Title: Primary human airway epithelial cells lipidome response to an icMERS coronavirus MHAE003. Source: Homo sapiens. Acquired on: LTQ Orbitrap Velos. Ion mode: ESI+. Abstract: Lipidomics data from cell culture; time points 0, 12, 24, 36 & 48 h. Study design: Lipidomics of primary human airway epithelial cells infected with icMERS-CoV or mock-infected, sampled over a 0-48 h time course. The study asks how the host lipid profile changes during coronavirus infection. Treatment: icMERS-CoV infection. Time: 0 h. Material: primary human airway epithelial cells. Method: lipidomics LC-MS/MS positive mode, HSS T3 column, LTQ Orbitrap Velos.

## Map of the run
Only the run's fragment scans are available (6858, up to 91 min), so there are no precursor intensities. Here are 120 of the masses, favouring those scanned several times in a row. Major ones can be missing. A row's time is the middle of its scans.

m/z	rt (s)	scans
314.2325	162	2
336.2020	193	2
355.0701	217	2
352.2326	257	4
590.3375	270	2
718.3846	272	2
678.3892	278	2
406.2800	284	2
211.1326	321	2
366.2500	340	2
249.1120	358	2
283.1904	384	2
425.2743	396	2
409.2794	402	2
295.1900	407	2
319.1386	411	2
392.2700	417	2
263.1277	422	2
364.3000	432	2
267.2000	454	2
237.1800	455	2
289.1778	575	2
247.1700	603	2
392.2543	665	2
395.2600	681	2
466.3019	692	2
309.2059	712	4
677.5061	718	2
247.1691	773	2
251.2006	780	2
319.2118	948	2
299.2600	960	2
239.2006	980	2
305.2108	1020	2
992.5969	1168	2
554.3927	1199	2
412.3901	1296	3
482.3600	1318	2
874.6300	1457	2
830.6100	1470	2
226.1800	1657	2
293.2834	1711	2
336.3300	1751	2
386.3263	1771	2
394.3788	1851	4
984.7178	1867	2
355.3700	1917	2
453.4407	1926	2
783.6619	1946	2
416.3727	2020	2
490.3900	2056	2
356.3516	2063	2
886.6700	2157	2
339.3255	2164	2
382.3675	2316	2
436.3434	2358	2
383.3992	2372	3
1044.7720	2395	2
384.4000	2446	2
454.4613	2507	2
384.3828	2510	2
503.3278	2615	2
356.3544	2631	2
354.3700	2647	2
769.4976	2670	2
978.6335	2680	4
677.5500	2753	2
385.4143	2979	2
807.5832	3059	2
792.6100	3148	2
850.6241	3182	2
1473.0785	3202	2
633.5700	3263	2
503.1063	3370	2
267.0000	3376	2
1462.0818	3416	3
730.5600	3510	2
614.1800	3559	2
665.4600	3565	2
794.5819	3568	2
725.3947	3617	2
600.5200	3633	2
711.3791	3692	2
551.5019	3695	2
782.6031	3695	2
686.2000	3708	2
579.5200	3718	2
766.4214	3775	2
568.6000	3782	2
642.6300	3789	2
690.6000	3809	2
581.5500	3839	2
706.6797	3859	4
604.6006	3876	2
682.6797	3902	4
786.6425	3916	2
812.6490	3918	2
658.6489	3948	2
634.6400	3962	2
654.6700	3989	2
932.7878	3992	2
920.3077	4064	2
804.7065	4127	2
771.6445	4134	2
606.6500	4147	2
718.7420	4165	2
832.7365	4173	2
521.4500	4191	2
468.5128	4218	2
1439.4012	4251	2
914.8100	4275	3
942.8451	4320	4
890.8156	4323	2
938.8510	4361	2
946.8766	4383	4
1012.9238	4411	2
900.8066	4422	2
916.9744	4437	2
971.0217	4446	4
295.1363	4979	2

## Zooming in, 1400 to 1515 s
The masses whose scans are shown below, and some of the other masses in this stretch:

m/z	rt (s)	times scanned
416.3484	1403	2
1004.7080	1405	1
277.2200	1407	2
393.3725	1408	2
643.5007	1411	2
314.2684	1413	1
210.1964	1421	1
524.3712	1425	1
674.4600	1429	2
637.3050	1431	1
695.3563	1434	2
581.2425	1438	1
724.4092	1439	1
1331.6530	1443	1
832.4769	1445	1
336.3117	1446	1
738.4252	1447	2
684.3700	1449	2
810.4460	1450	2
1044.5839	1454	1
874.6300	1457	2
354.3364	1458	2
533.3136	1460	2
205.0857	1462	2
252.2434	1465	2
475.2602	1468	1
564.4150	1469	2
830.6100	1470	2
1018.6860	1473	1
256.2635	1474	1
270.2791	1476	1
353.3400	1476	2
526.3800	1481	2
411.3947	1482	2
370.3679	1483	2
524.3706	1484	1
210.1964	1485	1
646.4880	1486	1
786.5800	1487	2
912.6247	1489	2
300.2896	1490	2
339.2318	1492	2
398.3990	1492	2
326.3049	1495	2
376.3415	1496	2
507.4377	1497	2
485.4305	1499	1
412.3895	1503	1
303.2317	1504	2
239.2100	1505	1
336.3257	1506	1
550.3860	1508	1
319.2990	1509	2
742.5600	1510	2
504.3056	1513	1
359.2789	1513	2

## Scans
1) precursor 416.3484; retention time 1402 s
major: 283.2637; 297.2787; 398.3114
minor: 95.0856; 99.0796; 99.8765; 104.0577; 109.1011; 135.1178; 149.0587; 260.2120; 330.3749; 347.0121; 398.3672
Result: Fragments with one fitting formula: 109.1011 C8H13+. Tentative formulas, best first: C22H46N3O4+ 0.34.

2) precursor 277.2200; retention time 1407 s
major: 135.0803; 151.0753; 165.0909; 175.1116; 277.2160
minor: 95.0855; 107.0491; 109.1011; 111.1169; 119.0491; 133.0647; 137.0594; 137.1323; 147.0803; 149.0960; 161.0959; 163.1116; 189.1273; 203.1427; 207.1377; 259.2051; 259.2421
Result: No confident match or formula.

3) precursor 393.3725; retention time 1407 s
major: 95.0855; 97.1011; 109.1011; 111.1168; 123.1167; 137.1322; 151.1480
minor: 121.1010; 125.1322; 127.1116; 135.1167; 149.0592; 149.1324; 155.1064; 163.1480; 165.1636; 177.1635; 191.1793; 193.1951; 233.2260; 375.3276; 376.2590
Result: Ion formula probably C26H49O2+. (p = 0.56).
Fragment ions:
- 233.2260 C17H29+
- 193.1951 C14H25+
- 191.1793 C14H23+
- 177.1635 C13H21+
- 165.1636 C12H21+
- 163.1480 C12H19+
- 155.1064 C9H15O2+
- 151.1480 C11H19+
- 149.1324 C11H17+
- 137.1322 C10H17+
- 135.1167 C10H15+
- 127.1116 C8H15O+
- 125.1322 C9H17+
- 123.1167 C9H15+
- 121.1010 C9H13+
- 111.1168 C8H15+
- 109.1011 C8H13+
- 97.1011 C7H13+
- 95.0855 C7H11+

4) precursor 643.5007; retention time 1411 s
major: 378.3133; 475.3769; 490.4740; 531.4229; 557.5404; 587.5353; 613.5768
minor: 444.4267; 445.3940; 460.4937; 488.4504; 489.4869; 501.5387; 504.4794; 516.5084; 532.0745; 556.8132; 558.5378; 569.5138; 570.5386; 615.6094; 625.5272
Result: Likely inorganic or metal-containing ion. A better scan would help confirm this. (p = 0.78)

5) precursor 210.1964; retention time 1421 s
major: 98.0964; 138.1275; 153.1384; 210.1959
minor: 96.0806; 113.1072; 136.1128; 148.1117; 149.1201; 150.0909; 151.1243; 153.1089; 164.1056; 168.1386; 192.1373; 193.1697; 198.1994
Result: C12H24N3+; most likely C12H23N3 as [M+H]+. No structure assigned. (p = 0.85).
Fragment ions:
- 210.1959 C12H24N3+ (precursor)
- 193.1697 C12H21N2+ (NH3 lost)
- 153.1384 C9H17N2+ (C3H7N lost)
- 138.1275 C9H16N+ (C3H8N2 lost)
- 113.1072 C6H13N2+ (C6H11N lost)
- 98.0964 C6H12N+
- 96.0806 C6H10N+

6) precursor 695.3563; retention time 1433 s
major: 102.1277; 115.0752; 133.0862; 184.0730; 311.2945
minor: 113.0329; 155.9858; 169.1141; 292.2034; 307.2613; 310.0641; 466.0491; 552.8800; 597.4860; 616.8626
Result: Ion formula probably C35H57N2O8P2+. This ion alone may not settle the call. (p = 0.56).
Fragment ions:
- 311.2945 C20H39O2+
- 307.2613 C20H35O2+
- 292.2034 C14H31NO3P+
- 184.0730 C5H15NO4P+
- 115.0752 C6H11O2+
- 102.1277 C6H16N+

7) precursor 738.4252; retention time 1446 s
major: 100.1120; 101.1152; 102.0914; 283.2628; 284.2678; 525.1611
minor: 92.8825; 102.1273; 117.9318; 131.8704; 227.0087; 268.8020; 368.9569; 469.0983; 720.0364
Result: Fragments with one fitting formula: 102.1273 C6H16N+, 100.1120 C6H14N+.

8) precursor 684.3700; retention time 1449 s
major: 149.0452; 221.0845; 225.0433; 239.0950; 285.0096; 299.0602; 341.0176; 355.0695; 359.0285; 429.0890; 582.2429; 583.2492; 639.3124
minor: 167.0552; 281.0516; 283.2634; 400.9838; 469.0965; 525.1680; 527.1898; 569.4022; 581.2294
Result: Likely siloxane background ion. (p = 0.95)

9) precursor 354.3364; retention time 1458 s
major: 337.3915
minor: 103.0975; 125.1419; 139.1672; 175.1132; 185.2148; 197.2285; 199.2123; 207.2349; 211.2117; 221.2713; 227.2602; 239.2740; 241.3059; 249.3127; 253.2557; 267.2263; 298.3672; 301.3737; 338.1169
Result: Ion formula probably C22H44NO2+. A better scan would help confirm this. Some main peaks are unassigned, so the spectrum may be mixed.

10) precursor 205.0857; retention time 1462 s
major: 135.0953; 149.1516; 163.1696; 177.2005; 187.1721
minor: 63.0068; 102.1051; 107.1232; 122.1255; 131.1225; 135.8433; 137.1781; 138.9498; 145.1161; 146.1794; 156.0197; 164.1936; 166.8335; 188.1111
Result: Ion formula C12H13O3+; adduct and structure open. A better scan would help confirm this. Some main peaks are unassigned, so the spectrum may be mixed.

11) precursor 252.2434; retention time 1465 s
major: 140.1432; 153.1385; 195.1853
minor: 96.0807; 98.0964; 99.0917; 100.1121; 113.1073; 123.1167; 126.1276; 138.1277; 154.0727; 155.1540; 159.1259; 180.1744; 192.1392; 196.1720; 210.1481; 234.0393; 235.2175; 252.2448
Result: C15H30N3+; most likely C15H29N3 as [M+H]+. No structure assigned. (p = 0.97).
Fragment ions:
- 252.2448 C15H30N3+ (precursor)
- 195.1853 C12H23N2+ (C3H7N lost)
- 180.1744 C12H22N+ (C3H8N2 lost)
- 153.1385 C9H17N2+ (C6H13N lost)
- 140.1432 C9H18N+
- 138.1277 C9H16N+
- 98.0964 C6H12N+

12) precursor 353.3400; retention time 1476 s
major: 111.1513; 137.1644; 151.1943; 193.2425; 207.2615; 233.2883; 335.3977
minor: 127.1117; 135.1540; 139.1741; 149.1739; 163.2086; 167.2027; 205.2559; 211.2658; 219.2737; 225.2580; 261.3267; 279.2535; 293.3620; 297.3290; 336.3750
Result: Ion formula C23H45O2+; adduct and structure open. A better scan would help confirm this. Some main peaks are unassigned, so the spectrum may be mixed.

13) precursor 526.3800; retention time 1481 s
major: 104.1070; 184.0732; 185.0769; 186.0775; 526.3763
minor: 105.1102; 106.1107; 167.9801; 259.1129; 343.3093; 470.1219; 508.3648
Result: Ion formula probably C26H55NO7P+. What was isolated is the M+2 isotope of that ion. (p = 0.66)

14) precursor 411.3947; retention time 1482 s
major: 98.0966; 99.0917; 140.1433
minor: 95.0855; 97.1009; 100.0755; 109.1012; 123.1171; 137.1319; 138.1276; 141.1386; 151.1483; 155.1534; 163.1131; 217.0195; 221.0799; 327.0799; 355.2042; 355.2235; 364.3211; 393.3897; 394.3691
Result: Tentative formulas, best first: C25H51N2O2+ 0.79. If right, neutral C25H50N2O2, [M+H]+. If C25H51N2O2+: assigned product ions: 394.3691 C25H48NO2+, 155.1534 C9H19N2+, 151.1483 C11H19+, 141.1386 C8H17N2+, 140.1433 C9H18N+, 138.1276 C9H16N+, 137.1319 C10H17+, 123.1171 C9H15+, 109.1012 C8H13+, 100.0755 C5H10NO+, 99.0917 C5H11N2+, 98.0966 C6H12N+, 97.1009 C7H13+, 95.0855 C7H11+.

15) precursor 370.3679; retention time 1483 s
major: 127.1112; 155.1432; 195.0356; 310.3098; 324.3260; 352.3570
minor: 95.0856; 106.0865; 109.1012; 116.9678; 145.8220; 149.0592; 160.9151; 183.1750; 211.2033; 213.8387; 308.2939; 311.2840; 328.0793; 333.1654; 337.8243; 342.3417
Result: Ion formula probably C23H48NO2+. (p = 0.68).
Fragment ions:
- 352.3570 C23H46NO+ (H2O lost)
- 324.3260 C21H42NO+ (C2H6O lost)
- 310.3098 C20H40NO+ (C3H8O lost)
- 308.2939 C20H38NO+
- 183.1750 C12H23O+
- 155.1432 C10H19O+
- 127.1112 C8H15O+
- 109.1012 C8H13+
- 106.0865 C4H12NO2+
- 95.0856 C7H11+

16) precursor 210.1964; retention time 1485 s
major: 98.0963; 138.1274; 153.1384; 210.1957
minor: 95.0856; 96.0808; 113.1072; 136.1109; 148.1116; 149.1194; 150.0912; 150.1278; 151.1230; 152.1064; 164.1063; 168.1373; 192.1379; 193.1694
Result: C12H24N3+; most likely C12H23N3 as [M+H]+. No structure assigned. (p = 0.85).
Fragment ions:
- 210.1957 C12H24N3+ (precursor)
- 193.1694 C12H21N2+ (NH3 lost)
- 153.1384 C9H17N2+ (C3H7N lost)
- 138.1274 C9H16N+ (C3H8N2 lost)
- 113.1072 C6H13N2+ (C6H11N lost)
- 98.0963 C6H12N+

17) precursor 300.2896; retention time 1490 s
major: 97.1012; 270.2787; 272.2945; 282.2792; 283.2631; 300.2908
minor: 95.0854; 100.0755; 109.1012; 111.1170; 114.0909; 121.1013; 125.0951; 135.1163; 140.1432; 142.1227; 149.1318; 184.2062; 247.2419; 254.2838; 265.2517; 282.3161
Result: C18H38NO2+; most likely C18H37NO2 as [M+H]+. No structure assigned. (p = 0.95).
Fragment ions:
- 300.2908 C18H38NO2+ (precursor)
- 283.2631 C18H35O2+ (NH3 lost)
- 282.2792 C18H36NO+ (H2O lost)
- 272.2945 C17H38NO+ (CO lost)
- 270.2787 C17H36NO+ (CH2O lost)
- 265.2517 C18H33O+ (H2O + NH3 lost)
- 247.2419 C18H31+ (2 H2O + NH3 lost)
- 184.2062 C12H26N+
- 149.1318 C11H17+
- 142.1227 C8H16NO+
- 140.1432 C9H18N+
- 135.1163 C10H15+
- 125.0951 C8H13O+
- 121.1013 C9H13+
- 114.0909 C6H12NO+
- 111.1170 C8H15+
- 109.1012 C8H13+
- 97.1012 C7H13+
- 95.0854 C7H11+

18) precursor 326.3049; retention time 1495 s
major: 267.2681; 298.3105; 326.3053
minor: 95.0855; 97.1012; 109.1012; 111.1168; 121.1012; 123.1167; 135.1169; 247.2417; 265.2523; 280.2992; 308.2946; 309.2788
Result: C20H40NO2+; most likely C20H39NO2 as [M+H]+. No structure assigned. (p = 0.74).
Possible structures for C20H39NO2 [M+H]+ (probability):
- N-(2-oxoethyl)octadecanamide, CCCCCCCCCCCCCCCCCC(=O)NCC=O (0.20)
- other (0.80)
Fragment ions:
- 326.3053 C20H40NO2+ (precursor)
- 309.2788 C20H37O2+ (NH3 lost)
- 308.2946 C20H38NO+ (H2O lost)
- 298.3105 C19H40NO+ (CO lost)
- 267.2681 C18H35O+ (C2H5NO lost)

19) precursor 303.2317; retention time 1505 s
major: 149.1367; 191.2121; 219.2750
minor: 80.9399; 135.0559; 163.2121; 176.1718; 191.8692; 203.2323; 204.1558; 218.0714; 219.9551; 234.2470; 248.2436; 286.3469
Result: Ion formula C20H31O2+; adduct and structure open. A better scan would help confirm this. Some main peaks are unassigned, so the spectrum may be mixed.

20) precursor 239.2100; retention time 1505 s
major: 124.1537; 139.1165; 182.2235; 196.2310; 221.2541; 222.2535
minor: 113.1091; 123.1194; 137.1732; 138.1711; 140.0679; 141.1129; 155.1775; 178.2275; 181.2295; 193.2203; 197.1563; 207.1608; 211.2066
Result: Ion formula probably C14H27N2O+. A better scan would help confirm this. Some main peaks are unassigned, so the spectrum may be mixed.

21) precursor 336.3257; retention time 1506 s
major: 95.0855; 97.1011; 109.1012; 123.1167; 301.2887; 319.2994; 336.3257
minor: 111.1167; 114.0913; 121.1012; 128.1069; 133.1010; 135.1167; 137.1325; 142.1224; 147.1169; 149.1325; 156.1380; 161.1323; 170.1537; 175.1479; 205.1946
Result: A weak lead: FA 22:2 amide, C22H41NO, [M+H]+. (p = 0.81).
Fragment ions:
- 336.3257 C22H42NO+ (precursor)
- 319.2994 C22H39O+ (NH3 lost)
- 301.2887 C22H37+ (H2O + NH3 lost)
- 205.1946 C15H25+
- 175.1479 C13H19+
- 170.1537 C10H20NO+
- 161.1323 C12H17+
- 156.1380 C9H18NO+
- 149.1325 C11H17+
- 147.1169 C11H15+
- 142.1224 C8H16NO+
- 137.1325 C10H17+
- 135.1167 C10H15+
- 133.1010 C10H13+
- 128.1069 C7H14NO+
- 123.1167 C9H15+
- 121.1012 C9H13+
- 114.0913 C6H12NO+
- 111.1167 C8H15+
- 109.1012 C8H13+
- 97.1011 C7H13+
- 95.0855 C7H11+

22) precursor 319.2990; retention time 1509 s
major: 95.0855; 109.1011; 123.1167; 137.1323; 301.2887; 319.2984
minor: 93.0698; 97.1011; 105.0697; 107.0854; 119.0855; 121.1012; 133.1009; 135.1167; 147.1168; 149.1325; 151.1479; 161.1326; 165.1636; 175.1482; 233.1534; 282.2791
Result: Comes out with scan 21, and the two masses fit one molecule, C22H41NO, as [M+H]+ there and [M+H-NH3]+ here. The ion is then C22H39O+.
Fragment ions:
- 319.2984 C22H39O+ (precursor)
- 301.2887 C22H37+ (H2O lost)
- 175.1482 C13H19+
- 165.1636 C12H21+
- 161.1326 C12H17+
- 151.1479 C11H19+
- 149.1325 C11H17+
- 147.1168 C11H15+
- 137.1323 C10H17+
- 135.1167 C10H15+
- 133.1009 C10H13+
- 123.1167 C9H15+
- 121.1012 C9H13+
- 119.0855 C9H11+
- 109.1011 C8H13+
- 107.0854 C8H11+
- 105.0697 C8H9+
- 97.1011 C7H13+
- 95.0855 C7H11+
- 93.0698 C7H9+

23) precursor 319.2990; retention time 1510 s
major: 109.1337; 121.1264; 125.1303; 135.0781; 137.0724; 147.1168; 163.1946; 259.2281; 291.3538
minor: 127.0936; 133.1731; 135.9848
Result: Comes out with scan 21, and the two masses fit one molecule, C22H41NO, as [M+H]+ there and [M+H-NH3]+ here. So this ion is probably C22H39O+.

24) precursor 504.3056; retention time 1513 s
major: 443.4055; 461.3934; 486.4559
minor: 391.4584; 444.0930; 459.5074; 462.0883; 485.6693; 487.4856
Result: Ion formula probably C23H48NNaO7P+. A better scan would help confirm this. Some main peaks are unassigned, so the spectrum may be mixed.

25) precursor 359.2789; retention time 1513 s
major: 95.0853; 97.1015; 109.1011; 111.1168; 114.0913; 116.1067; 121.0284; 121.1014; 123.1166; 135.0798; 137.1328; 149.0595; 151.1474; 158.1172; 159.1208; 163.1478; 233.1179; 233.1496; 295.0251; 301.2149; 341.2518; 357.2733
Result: Fragments with one fitting formula: 151.1474 C11H19+, 137.1328 C10H17+, 123.1166 C9H15+, 121.1014 C9H13+, 111.1168 C8H15+, 109.1011 C8H13+, 97.1015 C7H13+, 95.0853 C7H11+.

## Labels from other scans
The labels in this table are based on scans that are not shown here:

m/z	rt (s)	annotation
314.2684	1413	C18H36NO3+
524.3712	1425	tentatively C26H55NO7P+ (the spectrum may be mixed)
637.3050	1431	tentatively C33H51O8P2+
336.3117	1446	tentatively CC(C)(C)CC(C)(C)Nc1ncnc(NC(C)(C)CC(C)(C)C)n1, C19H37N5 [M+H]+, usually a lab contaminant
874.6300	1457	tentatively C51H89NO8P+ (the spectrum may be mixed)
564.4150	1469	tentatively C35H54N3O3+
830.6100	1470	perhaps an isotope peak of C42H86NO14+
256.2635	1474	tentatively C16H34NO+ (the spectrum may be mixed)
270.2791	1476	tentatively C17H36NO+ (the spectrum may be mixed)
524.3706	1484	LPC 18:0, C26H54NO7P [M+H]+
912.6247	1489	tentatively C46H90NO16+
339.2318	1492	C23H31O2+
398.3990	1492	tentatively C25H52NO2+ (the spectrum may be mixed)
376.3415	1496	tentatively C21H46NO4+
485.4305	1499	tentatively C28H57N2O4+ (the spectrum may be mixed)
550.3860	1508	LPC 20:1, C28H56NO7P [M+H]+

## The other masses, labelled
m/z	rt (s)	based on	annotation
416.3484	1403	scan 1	no label
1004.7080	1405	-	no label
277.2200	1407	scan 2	no label
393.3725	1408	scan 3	tentatively C26H49O2+
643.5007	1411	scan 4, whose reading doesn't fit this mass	no label
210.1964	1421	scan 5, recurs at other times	probably C12H23N3 [M+H]+ (perhaps background, or a peak's tail)
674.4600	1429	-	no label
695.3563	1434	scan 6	tentatively C35H57N2O8P2+
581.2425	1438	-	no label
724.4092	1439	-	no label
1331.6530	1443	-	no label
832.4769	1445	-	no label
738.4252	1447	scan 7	no label
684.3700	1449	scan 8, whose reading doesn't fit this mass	no label
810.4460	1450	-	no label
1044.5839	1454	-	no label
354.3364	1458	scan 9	tentatively C22H44NO2+ (the spectrum may be mixed)
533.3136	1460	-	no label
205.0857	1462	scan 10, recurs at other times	probably C12H13O3+ (the spectrum may be mixed) (perhaps background, or a peak's tail)
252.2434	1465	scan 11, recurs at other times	probably C15H29N3 [M+H]+ (perhaps background, or a peak's tail)
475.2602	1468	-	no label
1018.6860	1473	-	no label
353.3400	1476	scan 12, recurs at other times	probably C23H45O2+ (the spectrum may be mixed) (perhaps background, or a peak's tail)
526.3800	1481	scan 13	perhaps an isotope peak of C26H55NO7P+
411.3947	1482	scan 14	no label
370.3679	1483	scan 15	tentatively C23H48NO2+
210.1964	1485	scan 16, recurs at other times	probably C12H23N3 [M+H]+ (perhaps background, or a peak's tail)
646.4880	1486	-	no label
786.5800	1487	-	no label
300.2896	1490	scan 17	probably C18H37NO2 [M+H]+
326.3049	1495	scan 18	probably C20H39NO2 [M+H]+
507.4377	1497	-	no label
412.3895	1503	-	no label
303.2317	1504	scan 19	probably C20H31O2+ (the spectrum may be mixed)
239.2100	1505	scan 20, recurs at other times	tentatively C14H27N2O+ (the spectrum may be mixed) (perhaps background, or a peak's tail)
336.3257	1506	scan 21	tentatively FA 22:2 amide, C22H41NO [M+H]+, usually a lab contaminant
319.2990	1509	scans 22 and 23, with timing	probably [M+H-NH3]+ of the molecule that gives 336.3257 (tentatively FA 22:2 amide), usually a lab contaminant
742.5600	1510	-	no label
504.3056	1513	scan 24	tentatively C23H48NNaO7P+ (the spectrum may be mixed)
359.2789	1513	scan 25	no label

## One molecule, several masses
- At 1506 s, 2 masses probably come from one molecule, tentatively FA 22:2 amide (C22H41NO), usually a lab contaminant: 336.3257 [M+H]+ and 319.2990 [M+H-NH3]+.